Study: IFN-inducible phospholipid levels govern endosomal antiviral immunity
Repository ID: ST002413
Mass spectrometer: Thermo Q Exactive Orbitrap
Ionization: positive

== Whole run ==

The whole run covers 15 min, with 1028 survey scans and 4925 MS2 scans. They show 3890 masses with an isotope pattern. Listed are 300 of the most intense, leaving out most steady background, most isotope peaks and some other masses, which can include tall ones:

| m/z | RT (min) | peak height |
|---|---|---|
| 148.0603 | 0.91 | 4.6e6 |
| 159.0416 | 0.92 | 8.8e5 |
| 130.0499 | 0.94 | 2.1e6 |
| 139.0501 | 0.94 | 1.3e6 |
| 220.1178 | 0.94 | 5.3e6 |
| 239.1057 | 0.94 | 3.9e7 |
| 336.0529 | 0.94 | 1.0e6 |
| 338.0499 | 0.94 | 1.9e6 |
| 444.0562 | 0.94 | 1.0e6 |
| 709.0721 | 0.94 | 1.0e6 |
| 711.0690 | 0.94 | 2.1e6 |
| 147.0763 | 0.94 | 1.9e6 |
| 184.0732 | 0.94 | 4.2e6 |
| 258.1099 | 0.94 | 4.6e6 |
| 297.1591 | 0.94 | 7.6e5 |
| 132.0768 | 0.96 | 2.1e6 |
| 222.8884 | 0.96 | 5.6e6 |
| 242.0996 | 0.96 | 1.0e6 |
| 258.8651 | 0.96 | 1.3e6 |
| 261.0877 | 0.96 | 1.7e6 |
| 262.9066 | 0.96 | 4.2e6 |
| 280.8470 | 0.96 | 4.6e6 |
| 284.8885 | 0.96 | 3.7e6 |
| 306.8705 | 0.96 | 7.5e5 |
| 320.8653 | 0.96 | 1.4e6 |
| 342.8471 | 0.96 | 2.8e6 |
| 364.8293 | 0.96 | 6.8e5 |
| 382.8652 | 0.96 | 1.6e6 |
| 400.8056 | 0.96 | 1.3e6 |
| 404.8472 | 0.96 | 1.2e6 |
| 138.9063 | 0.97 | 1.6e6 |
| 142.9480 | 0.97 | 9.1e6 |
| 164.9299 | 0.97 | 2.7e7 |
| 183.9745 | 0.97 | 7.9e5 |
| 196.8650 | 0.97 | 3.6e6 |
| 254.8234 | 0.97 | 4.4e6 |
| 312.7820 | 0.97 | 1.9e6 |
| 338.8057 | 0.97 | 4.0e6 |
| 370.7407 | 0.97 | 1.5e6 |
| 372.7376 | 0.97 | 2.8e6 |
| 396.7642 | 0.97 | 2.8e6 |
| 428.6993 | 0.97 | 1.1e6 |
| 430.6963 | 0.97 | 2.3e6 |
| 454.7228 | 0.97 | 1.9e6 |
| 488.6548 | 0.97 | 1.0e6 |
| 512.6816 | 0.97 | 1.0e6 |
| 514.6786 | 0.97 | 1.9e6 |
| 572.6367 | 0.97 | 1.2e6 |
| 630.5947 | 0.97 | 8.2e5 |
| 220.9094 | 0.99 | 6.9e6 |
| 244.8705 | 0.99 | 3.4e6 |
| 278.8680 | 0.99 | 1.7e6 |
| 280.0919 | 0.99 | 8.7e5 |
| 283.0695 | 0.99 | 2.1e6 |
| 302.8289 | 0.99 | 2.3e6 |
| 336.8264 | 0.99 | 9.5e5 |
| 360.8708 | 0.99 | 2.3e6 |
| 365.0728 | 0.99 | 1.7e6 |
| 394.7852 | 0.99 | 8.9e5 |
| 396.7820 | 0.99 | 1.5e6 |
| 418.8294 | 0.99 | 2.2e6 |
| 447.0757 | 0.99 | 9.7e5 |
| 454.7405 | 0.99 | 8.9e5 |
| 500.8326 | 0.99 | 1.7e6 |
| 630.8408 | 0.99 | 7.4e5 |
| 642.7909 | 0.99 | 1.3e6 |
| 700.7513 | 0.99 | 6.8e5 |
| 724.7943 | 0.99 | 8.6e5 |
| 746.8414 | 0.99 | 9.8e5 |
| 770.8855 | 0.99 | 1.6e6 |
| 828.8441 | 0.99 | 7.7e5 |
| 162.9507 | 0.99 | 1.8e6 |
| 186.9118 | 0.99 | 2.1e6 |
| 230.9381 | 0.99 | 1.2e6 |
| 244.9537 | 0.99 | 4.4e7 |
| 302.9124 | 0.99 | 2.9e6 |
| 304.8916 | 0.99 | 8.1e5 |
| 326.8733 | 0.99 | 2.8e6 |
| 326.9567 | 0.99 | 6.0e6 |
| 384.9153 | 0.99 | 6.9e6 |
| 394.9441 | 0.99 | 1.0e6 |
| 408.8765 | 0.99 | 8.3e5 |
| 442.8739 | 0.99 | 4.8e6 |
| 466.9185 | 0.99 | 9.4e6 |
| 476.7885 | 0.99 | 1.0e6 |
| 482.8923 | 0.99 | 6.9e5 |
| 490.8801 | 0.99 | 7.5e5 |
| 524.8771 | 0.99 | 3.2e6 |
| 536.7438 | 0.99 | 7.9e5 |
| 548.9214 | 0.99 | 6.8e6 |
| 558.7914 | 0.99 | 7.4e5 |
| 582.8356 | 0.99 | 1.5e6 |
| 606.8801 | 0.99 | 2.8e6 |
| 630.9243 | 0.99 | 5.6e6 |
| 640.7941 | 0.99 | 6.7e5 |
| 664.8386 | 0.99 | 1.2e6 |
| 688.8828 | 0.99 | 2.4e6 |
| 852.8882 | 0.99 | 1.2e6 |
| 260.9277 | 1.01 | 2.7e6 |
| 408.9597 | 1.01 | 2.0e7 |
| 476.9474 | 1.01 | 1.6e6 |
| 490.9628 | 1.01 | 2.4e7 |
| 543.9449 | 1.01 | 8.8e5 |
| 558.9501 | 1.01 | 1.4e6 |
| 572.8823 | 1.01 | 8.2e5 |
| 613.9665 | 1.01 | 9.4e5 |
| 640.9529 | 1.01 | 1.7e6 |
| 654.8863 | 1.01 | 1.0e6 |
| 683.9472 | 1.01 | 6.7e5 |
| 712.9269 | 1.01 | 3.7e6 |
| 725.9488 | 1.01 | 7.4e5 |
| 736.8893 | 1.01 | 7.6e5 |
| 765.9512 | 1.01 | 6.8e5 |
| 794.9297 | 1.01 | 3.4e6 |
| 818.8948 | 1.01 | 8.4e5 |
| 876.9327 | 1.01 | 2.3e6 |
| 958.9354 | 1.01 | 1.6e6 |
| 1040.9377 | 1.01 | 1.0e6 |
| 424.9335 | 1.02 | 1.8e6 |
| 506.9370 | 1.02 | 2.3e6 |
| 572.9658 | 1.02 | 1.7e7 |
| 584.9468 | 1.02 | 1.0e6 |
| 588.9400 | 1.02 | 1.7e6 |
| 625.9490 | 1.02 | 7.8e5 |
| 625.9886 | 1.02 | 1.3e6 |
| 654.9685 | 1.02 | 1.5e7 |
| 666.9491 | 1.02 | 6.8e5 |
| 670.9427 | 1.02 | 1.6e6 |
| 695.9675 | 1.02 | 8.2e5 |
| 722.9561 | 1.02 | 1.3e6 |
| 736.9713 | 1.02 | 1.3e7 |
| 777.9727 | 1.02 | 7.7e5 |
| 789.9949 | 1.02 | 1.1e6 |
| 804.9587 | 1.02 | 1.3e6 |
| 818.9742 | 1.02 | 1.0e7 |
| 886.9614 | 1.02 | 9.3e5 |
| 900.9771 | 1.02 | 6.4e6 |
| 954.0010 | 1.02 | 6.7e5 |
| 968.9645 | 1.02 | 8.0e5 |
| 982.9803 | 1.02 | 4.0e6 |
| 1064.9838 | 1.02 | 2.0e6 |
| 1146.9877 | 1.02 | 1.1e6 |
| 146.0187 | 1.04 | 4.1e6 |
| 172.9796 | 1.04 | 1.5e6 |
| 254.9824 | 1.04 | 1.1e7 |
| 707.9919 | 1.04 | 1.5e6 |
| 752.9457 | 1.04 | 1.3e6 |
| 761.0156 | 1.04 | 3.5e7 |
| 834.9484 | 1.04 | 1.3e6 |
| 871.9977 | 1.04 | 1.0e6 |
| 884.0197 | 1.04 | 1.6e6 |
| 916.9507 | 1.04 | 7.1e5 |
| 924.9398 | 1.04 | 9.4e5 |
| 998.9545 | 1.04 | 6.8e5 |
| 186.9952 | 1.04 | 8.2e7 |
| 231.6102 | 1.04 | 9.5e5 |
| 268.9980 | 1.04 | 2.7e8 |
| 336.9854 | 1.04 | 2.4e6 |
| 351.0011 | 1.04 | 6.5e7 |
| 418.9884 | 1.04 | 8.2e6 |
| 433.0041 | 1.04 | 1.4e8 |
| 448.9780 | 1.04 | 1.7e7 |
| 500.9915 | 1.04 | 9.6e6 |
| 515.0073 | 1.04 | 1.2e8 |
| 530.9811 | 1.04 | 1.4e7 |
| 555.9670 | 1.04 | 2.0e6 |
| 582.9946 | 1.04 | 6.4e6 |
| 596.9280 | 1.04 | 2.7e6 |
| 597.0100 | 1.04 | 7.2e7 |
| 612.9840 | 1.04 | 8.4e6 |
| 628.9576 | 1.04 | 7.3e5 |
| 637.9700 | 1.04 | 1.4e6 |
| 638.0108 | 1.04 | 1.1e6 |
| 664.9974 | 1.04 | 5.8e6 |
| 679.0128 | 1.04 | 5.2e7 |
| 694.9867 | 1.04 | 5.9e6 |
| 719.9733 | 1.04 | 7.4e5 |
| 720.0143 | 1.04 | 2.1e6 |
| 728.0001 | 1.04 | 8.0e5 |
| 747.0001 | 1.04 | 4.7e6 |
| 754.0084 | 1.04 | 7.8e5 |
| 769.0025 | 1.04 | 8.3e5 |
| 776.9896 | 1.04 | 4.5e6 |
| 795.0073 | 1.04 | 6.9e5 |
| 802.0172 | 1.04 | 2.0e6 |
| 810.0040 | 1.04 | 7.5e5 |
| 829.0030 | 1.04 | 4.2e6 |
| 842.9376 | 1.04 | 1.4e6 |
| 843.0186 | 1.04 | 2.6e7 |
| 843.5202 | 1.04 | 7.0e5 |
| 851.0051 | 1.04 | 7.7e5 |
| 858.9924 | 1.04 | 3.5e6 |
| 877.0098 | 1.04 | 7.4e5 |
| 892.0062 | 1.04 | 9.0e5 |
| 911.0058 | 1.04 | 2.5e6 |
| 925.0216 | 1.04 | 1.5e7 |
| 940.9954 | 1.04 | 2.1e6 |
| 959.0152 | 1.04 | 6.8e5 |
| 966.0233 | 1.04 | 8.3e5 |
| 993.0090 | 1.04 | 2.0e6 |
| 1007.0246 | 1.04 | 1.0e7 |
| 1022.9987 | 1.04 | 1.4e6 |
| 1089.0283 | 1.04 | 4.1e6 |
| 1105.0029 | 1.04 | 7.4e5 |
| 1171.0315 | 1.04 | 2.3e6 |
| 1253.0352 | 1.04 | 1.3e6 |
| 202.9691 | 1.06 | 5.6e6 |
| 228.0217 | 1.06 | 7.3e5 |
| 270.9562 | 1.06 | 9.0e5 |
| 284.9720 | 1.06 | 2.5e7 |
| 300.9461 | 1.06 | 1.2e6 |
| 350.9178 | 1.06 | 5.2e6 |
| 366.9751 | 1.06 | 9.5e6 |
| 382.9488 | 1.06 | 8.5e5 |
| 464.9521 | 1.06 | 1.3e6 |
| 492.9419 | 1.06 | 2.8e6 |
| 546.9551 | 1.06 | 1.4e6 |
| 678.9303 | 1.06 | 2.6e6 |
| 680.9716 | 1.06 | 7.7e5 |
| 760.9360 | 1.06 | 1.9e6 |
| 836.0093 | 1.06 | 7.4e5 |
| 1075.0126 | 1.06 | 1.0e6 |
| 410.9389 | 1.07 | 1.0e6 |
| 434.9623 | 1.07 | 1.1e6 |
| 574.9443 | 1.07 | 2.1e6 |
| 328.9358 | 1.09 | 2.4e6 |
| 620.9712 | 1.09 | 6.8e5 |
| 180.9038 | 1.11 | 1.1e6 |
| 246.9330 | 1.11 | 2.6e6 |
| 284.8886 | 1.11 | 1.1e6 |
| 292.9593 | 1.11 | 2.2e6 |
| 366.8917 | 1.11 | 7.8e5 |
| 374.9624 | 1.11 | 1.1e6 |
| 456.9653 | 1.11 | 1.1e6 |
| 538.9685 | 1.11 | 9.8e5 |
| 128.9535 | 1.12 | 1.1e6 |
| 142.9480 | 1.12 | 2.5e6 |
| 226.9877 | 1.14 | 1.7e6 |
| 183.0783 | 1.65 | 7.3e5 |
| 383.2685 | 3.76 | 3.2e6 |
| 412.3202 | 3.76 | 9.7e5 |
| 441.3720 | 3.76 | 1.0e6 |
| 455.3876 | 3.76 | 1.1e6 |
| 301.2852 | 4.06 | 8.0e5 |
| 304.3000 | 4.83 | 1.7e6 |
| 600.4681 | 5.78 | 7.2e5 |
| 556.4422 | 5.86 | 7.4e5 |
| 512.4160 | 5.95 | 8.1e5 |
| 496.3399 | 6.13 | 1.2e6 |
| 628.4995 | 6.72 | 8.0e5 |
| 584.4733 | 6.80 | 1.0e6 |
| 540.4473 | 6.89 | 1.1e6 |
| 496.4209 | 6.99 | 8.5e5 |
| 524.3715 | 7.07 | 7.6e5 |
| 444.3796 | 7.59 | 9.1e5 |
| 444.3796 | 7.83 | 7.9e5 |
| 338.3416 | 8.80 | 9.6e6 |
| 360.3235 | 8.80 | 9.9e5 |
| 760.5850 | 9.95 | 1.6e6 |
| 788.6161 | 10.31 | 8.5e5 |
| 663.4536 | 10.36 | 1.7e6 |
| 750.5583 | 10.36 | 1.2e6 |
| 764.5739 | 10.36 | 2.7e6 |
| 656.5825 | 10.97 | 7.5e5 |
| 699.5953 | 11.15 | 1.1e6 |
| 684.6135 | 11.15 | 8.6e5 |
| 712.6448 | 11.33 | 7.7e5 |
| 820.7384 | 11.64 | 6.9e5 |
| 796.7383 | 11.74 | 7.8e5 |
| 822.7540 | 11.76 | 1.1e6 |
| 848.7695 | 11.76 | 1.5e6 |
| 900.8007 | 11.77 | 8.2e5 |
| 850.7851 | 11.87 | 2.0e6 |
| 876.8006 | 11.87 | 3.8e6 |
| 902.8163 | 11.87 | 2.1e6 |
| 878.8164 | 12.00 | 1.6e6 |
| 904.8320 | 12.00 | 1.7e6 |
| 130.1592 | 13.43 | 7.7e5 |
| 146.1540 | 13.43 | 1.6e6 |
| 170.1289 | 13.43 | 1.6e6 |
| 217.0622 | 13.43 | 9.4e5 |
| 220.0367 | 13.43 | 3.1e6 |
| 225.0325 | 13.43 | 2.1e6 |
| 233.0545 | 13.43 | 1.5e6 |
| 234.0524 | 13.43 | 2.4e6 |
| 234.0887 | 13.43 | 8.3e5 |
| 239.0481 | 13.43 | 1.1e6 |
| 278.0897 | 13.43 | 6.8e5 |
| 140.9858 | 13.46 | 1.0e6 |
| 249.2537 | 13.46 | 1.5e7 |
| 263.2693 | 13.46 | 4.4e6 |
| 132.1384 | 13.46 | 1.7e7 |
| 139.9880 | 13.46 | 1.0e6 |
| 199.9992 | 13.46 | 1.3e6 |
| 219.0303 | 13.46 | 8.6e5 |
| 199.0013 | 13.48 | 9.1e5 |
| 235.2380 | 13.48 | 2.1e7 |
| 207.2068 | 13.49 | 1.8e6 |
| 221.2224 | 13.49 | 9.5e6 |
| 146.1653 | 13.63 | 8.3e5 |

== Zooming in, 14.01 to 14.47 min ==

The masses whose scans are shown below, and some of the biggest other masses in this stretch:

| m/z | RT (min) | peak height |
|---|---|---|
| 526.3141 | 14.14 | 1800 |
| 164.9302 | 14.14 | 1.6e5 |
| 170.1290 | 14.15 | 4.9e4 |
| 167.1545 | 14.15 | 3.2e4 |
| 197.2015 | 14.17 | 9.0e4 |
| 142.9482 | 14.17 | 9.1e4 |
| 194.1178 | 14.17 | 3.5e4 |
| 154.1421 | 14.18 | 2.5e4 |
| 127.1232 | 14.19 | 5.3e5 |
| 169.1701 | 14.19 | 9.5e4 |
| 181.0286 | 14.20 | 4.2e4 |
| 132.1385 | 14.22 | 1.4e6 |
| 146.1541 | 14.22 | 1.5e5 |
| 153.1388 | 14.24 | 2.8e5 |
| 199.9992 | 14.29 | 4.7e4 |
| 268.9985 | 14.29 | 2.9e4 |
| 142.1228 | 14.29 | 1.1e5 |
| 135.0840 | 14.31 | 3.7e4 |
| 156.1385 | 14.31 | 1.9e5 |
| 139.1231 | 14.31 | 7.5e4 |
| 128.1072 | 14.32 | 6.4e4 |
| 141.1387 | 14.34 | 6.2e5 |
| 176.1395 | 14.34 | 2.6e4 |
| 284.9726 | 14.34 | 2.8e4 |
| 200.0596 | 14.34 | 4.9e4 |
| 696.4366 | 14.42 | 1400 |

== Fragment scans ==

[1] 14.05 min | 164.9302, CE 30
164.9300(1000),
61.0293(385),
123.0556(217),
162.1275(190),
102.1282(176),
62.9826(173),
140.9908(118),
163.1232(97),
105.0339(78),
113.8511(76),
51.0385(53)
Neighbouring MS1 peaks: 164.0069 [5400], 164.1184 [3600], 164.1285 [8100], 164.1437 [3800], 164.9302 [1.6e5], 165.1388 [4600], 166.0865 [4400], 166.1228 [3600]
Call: Unassigned.

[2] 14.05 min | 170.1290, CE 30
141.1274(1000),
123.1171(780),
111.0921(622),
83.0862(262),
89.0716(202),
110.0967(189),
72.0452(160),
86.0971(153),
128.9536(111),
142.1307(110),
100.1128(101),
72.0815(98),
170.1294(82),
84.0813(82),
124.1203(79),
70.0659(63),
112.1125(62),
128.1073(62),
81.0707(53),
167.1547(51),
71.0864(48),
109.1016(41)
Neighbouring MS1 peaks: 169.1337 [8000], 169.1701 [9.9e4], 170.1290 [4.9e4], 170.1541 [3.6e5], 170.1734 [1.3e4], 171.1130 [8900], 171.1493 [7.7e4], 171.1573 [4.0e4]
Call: Tentative composition C8H16N3O+. Estimated probability 0.59. The spectrum may be mixed.

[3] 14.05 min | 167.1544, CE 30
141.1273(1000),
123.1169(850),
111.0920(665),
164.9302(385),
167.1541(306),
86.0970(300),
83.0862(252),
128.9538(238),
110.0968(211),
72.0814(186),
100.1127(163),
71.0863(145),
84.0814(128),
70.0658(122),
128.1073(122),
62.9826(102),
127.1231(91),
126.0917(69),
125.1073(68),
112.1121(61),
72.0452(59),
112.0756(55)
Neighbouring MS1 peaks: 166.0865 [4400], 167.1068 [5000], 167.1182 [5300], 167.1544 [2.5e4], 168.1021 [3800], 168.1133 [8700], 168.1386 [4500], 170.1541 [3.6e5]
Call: Losses from the precursor: C4H8 to 111.0920. The ion is C10H19N2+. A better scan would help confirm this. Estimated probability 0.91.

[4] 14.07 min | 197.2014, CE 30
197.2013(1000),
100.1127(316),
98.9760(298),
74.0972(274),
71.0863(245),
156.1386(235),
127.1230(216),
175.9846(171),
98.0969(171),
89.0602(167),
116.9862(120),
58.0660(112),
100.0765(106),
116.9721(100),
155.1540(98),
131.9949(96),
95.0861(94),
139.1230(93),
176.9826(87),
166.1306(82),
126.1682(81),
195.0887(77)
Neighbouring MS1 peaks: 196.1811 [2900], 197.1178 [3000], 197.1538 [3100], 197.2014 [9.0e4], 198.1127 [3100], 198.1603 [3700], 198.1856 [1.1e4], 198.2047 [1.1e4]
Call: Losses from the precursor: C3H6 to 155.1540. Tentative composition C12H25N2+.

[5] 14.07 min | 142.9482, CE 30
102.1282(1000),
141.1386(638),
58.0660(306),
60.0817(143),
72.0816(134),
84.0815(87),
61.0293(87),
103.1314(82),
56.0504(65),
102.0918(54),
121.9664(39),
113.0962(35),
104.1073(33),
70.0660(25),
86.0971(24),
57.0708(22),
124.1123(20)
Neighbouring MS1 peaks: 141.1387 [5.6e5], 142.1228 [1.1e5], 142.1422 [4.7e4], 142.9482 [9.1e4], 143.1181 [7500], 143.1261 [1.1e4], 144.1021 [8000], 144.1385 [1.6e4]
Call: Unassigned.

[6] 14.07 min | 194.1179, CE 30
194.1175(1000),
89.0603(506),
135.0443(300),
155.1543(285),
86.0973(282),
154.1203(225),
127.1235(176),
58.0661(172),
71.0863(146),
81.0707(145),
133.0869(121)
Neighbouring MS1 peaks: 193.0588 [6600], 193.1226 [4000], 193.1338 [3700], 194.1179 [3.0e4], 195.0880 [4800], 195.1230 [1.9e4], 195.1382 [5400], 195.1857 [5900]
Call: Losses from the precursor: C3H9N to 135.0443. Low-mass fragments fit 89.0603 C4H9O2+, 86.0973 C5H12N+. Commonly read as 89.0603 (polyethylene glycol unit), 86.0973 (leucine or isoleucine immonium), though other structures fit.

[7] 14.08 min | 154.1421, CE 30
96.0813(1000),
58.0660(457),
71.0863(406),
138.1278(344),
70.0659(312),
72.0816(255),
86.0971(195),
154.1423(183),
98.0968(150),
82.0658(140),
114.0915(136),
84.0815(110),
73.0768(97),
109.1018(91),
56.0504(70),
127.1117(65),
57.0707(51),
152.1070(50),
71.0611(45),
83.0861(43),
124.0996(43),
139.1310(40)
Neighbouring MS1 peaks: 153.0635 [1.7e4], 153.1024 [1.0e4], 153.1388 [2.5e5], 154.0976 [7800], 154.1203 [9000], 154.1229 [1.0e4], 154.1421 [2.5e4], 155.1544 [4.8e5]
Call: The ion is C9H17N2+. What was isolated is the M+1 isotope of that ion. Estimated probability 0.91. The spectrum may be mixed.

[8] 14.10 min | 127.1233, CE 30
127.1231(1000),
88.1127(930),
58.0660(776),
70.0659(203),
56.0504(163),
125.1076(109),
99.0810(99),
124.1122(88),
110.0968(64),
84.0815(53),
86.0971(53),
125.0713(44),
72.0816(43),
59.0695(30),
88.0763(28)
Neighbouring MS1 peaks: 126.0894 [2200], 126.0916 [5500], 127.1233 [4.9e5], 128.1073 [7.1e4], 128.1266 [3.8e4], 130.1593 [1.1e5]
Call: C7H15N2+; most likely C7H14N2 as [M+H]+. No structure assigned. Estimated probability 0.71.

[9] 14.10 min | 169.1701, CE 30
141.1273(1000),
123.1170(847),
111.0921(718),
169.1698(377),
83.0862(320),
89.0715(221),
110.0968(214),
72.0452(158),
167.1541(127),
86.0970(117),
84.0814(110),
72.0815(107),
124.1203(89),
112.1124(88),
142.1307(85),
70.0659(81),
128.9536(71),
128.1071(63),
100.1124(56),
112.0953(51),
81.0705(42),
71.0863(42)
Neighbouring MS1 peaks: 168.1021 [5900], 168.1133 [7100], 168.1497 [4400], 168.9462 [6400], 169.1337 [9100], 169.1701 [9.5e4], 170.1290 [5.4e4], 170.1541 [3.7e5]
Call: Losses from the precursor: C3H9N to 110.0968. Tentative composition C10H21N2+. Estimated probability 0.56.

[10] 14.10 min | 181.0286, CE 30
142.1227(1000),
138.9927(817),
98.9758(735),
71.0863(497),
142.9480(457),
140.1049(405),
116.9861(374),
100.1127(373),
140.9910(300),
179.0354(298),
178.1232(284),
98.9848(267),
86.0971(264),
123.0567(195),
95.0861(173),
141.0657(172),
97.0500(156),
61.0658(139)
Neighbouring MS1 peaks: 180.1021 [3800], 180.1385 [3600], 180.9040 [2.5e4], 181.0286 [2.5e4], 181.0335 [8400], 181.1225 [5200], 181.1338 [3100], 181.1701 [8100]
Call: Unassigned. The spectrum may be mixed.

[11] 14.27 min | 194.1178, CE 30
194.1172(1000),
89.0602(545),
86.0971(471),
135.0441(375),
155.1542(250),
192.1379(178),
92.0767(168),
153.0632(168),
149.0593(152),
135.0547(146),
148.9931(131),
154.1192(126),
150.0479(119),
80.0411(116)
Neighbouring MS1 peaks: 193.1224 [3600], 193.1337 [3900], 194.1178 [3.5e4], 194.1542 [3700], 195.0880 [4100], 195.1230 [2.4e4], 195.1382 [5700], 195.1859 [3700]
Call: Losses from the precursor: C2H7N to 149.0593, C3H9N to 135.0441. Low-mass fragments fit 89.0602 C4H9O2+, 86.0971 C5H12N+. Commonly read as 89.0602 (polyethylene glycol unit), 86.0971 (leucine or isoleucine immonium), though other structures fit.

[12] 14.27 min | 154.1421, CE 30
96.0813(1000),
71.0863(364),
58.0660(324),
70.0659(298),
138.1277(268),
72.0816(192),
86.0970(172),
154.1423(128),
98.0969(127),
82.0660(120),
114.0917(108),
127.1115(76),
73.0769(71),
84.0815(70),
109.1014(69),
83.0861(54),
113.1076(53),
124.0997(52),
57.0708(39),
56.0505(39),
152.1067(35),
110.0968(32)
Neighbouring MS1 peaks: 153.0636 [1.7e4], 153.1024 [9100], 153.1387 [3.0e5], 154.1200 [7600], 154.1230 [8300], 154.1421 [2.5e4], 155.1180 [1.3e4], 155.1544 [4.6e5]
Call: The ion is C9H17N2+. What was isolated is the M+1 isotope of that ion. Estimated probability 0.92. The spectrum may be mixed.

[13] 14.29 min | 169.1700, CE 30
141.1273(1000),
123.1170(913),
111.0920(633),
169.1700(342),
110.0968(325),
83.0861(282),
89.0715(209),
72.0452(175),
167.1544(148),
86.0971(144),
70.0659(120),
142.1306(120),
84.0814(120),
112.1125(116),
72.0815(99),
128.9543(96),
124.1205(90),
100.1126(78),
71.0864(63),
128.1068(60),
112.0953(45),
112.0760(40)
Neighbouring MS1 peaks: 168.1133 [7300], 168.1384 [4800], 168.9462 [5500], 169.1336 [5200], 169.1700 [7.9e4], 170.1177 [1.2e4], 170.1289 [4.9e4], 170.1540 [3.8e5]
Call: Losses from the precursor: C3H9N to 110.0968. Tentative composition C10H21N2+. Estimated probability 0.56.

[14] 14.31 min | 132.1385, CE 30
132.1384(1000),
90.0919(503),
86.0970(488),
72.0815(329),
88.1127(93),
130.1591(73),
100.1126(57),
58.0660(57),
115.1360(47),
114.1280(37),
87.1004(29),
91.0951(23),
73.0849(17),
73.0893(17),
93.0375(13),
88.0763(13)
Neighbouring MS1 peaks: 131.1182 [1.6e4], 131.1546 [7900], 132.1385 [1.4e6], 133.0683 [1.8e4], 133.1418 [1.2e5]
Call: The ion is C7H18NO+. Estimated probability 1.00. Class: Organonitrogen compounds.

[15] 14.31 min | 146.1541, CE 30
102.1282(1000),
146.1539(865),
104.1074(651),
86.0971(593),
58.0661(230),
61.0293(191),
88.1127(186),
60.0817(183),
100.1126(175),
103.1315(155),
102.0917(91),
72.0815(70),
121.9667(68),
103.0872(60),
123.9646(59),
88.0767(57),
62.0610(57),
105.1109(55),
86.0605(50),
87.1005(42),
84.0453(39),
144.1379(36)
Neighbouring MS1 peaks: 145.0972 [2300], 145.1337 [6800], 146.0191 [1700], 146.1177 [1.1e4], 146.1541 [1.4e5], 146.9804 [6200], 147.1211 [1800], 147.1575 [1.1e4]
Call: The ion is C8H20NO+. Estimated probability 0.93. Class: Organonitrogen compounds.

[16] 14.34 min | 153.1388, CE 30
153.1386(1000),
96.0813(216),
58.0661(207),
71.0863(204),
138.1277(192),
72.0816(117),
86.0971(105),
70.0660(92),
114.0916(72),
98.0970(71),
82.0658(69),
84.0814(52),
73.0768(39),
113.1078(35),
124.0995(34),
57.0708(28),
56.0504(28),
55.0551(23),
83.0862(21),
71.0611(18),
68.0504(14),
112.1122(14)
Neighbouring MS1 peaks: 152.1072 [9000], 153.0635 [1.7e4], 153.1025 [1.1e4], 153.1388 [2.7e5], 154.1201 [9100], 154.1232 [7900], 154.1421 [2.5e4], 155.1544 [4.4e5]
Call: The ion is C9H17N2+. Estimated probability 0.99.

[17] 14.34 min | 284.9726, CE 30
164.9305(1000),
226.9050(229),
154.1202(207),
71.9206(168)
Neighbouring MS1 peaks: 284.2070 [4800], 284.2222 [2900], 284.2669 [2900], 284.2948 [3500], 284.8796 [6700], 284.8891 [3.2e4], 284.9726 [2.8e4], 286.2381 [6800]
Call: Reads as inorganic or metal-containing ion. Estimated probability 0.65. The spectrum may be mixed.

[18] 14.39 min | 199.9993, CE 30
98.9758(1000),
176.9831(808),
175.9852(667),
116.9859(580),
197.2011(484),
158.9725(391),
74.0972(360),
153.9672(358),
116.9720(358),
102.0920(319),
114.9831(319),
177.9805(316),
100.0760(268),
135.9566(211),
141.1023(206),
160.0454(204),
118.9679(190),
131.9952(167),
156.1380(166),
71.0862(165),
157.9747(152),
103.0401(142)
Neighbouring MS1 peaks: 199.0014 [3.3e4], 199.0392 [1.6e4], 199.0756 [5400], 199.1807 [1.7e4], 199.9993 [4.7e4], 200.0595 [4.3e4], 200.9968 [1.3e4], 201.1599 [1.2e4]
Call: Reads as inorganic or metal-containing ion. Estimated probability 0.80. The spectrum may be mixed.

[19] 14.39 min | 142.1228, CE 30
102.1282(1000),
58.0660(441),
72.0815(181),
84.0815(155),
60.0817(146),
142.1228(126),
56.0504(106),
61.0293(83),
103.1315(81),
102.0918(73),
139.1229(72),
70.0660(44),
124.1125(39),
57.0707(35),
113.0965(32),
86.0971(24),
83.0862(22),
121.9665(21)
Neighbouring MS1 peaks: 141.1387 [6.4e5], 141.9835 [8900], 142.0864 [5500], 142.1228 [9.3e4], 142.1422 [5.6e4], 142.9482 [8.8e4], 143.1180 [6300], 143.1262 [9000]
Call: C8H16NO+; most likely C8H15NO as [M+H]+. No structure assigned. Estimated probability 0.79.

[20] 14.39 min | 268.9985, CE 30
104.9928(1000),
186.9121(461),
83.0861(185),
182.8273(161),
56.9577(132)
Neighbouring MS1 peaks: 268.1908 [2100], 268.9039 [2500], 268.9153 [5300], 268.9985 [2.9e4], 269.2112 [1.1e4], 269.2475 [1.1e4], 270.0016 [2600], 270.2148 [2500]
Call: Probably not a sample metabolite as such: salt cluster ion, C6H9O6Na4+. A better scan would help confirm this. Estimated probability 0.95. The spectrum may be mixed.

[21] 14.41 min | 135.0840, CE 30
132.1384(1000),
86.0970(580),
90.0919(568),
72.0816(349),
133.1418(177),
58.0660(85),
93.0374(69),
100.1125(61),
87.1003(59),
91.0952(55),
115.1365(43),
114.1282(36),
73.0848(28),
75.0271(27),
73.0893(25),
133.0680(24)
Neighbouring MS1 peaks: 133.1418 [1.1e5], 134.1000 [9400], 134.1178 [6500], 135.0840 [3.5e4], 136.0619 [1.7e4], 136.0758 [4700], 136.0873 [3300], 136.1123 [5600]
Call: Low-mass fragments fit 72.0816 C4H10N+.

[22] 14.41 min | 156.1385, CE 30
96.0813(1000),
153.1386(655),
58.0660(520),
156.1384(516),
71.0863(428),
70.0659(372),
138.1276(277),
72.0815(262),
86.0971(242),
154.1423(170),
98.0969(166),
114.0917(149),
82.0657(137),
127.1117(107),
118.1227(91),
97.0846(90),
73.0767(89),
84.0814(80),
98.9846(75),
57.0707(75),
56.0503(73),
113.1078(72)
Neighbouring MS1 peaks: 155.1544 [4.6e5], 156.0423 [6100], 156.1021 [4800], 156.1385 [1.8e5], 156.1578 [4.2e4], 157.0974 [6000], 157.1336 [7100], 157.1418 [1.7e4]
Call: C9H18NO+; most likely C9H17NO as [M+H]+. No structure assigned. Estimated probability 0.94.

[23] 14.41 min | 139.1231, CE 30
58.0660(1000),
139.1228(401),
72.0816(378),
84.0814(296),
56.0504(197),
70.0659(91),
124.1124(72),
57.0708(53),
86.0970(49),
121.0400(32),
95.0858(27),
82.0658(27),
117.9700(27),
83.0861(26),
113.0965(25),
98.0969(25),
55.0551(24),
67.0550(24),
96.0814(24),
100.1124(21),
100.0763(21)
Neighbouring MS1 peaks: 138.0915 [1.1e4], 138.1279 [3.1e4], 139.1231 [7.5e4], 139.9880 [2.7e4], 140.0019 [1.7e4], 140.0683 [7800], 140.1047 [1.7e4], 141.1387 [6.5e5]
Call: The ion is C8H15N2+. Estimated probability 1.00.

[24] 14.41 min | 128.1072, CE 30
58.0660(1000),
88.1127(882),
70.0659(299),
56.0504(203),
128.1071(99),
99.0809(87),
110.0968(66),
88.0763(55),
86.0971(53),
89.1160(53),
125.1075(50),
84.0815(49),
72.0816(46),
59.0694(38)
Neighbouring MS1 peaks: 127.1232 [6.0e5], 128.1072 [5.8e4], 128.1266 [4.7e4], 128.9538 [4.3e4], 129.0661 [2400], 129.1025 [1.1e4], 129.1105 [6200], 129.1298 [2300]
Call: C7H14NO+; most likely C7H13NO as [M+H]+. No structure assigned. Estimated probability 0.86. The spectrum may be mixed.

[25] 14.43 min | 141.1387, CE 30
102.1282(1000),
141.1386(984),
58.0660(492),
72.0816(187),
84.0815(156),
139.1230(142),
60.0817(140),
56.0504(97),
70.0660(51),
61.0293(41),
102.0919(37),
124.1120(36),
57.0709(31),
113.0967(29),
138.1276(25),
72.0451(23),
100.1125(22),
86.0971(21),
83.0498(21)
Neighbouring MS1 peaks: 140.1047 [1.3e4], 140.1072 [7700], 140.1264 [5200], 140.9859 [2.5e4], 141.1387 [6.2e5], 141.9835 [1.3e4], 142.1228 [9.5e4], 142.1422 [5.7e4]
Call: C8H17N2+; most likely C8H16N2 as [M+H]+. No structure assigned. Estimated probability 0.71.

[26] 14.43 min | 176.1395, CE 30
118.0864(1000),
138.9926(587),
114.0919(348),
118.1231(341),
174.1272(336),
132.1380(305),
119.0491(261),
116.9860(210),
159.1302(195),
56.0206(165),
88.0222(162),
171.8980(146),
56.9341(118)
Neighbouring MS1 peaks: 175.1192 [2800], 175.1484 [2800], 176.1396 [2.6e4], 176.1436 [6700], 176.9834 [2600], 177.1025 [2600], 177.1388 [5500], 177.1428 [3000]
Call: Low-mass fragments fit 118.1231 C6H16NO+, 118.0864 C5H12NO2+, 114.0919 C6H12NO+.

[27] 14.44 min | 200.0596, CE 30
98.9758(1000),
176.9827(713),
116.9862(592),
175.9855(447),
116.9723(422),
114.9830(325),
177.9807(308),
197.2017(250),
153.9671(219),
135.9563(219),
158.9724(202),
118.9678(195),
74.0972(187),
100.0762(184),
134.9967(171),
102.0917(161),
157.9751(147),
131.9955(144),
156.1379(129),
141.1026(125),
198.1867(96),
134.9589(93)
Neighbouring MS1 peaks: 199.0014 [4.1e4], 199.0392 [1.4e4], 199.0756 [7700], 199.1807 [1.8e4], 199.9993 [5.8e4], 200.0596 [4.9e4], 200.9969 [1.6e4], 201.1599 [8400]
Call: Low-mass fragments fit 102.0917 C5H12NO+, 74.0972 C4H12N+. The spectrum may be mixed.

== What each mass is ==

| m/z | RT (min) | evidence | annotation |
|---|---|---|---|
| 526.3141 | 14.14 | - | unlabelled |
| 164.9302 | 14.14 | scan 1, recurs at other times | unlabelled (perhaps background, or a peak's tail) |
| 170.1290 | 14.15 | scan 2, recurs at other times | tentatively C8H16N3O+ (the spectrum may be mixed) (perhaps background, or a peak's tail) |
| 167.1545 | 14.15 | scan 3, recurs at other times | probably C10H19N2+ (perhaps background, or a peak's tail) |
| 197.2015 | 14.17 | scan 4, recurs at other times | tentatively C12H25N2+ (perhaps background, or a peak's tail) |
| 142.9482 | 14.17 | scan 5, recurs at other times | unlabelled (perhaps background, or a peak's tail) |
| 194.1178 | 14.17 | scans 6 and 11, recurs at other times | unlabelled (perhaps background, or a peak's tail) |
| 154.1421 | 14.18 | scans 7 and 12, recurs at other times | perhaps an isotope peak of C9H17N2+ (perhaps background, or a peak's tail) |
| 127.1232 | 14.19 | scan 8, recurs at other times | probably C7H14N2 [M+H]+ (perhaps background, or a peak's tail) |
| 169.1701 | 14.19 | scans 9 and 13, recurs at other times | tentatively C10H21N2+ (perhaps background, or a peak's tail) |
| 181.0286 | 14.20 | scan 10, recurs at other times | unlabelled (perhaps background, or a peak's tail) |
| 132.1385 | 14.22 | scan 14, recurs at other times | C7H18NO+ (perhaps background, or a peak's tail) |
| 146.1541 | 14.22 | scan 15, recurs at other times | C8H20NO+ (perhaps background, or a peak's tail) |
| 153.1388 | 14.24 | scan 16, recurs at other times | C9H17N2+ (perhaps background, or a peak's tail) |
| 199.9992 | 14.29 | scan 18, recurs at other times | probably an inorganic or metal-containing ion (perhaps background, or a peak's tail) |
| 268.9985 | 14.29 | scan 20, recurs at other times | probably a salt cluster ion (perhaps background, or a peak's tail) |
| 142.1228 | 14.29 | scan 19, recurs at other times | probably C8H15NO [M+H]+ (perhaps background, or a peak's tail) |
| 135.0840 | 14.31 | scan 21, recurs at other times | unlabelled (perhaps background, or a peak's tail) |
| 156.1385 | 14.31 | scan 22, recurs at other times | probably C9H17NO [M+H]+ (perhaps background, or a peak's tail) |
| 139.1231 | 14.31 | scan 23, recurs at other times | C8H15N2+ (perhaps background, or a peak's tail) |
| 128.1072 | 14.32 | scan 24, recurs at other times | probably C7H13NO [M+H]+ (the spectrum may be mixed) (perhaps background, or a peak's tail) |
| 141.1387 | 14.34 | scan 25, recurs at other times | probably C8H16N2 [M+H]+ (perhaps background, or a peak's tail) |
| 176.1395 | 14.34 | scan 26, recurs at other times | unlabelled (perhaps background, or a peak's tail) |
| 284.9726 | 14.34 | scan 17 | probably an inorganic or metal-containing ion |
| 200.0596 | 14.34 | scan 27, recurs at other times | unlabelled (perhaps background, or a peak's tail) |
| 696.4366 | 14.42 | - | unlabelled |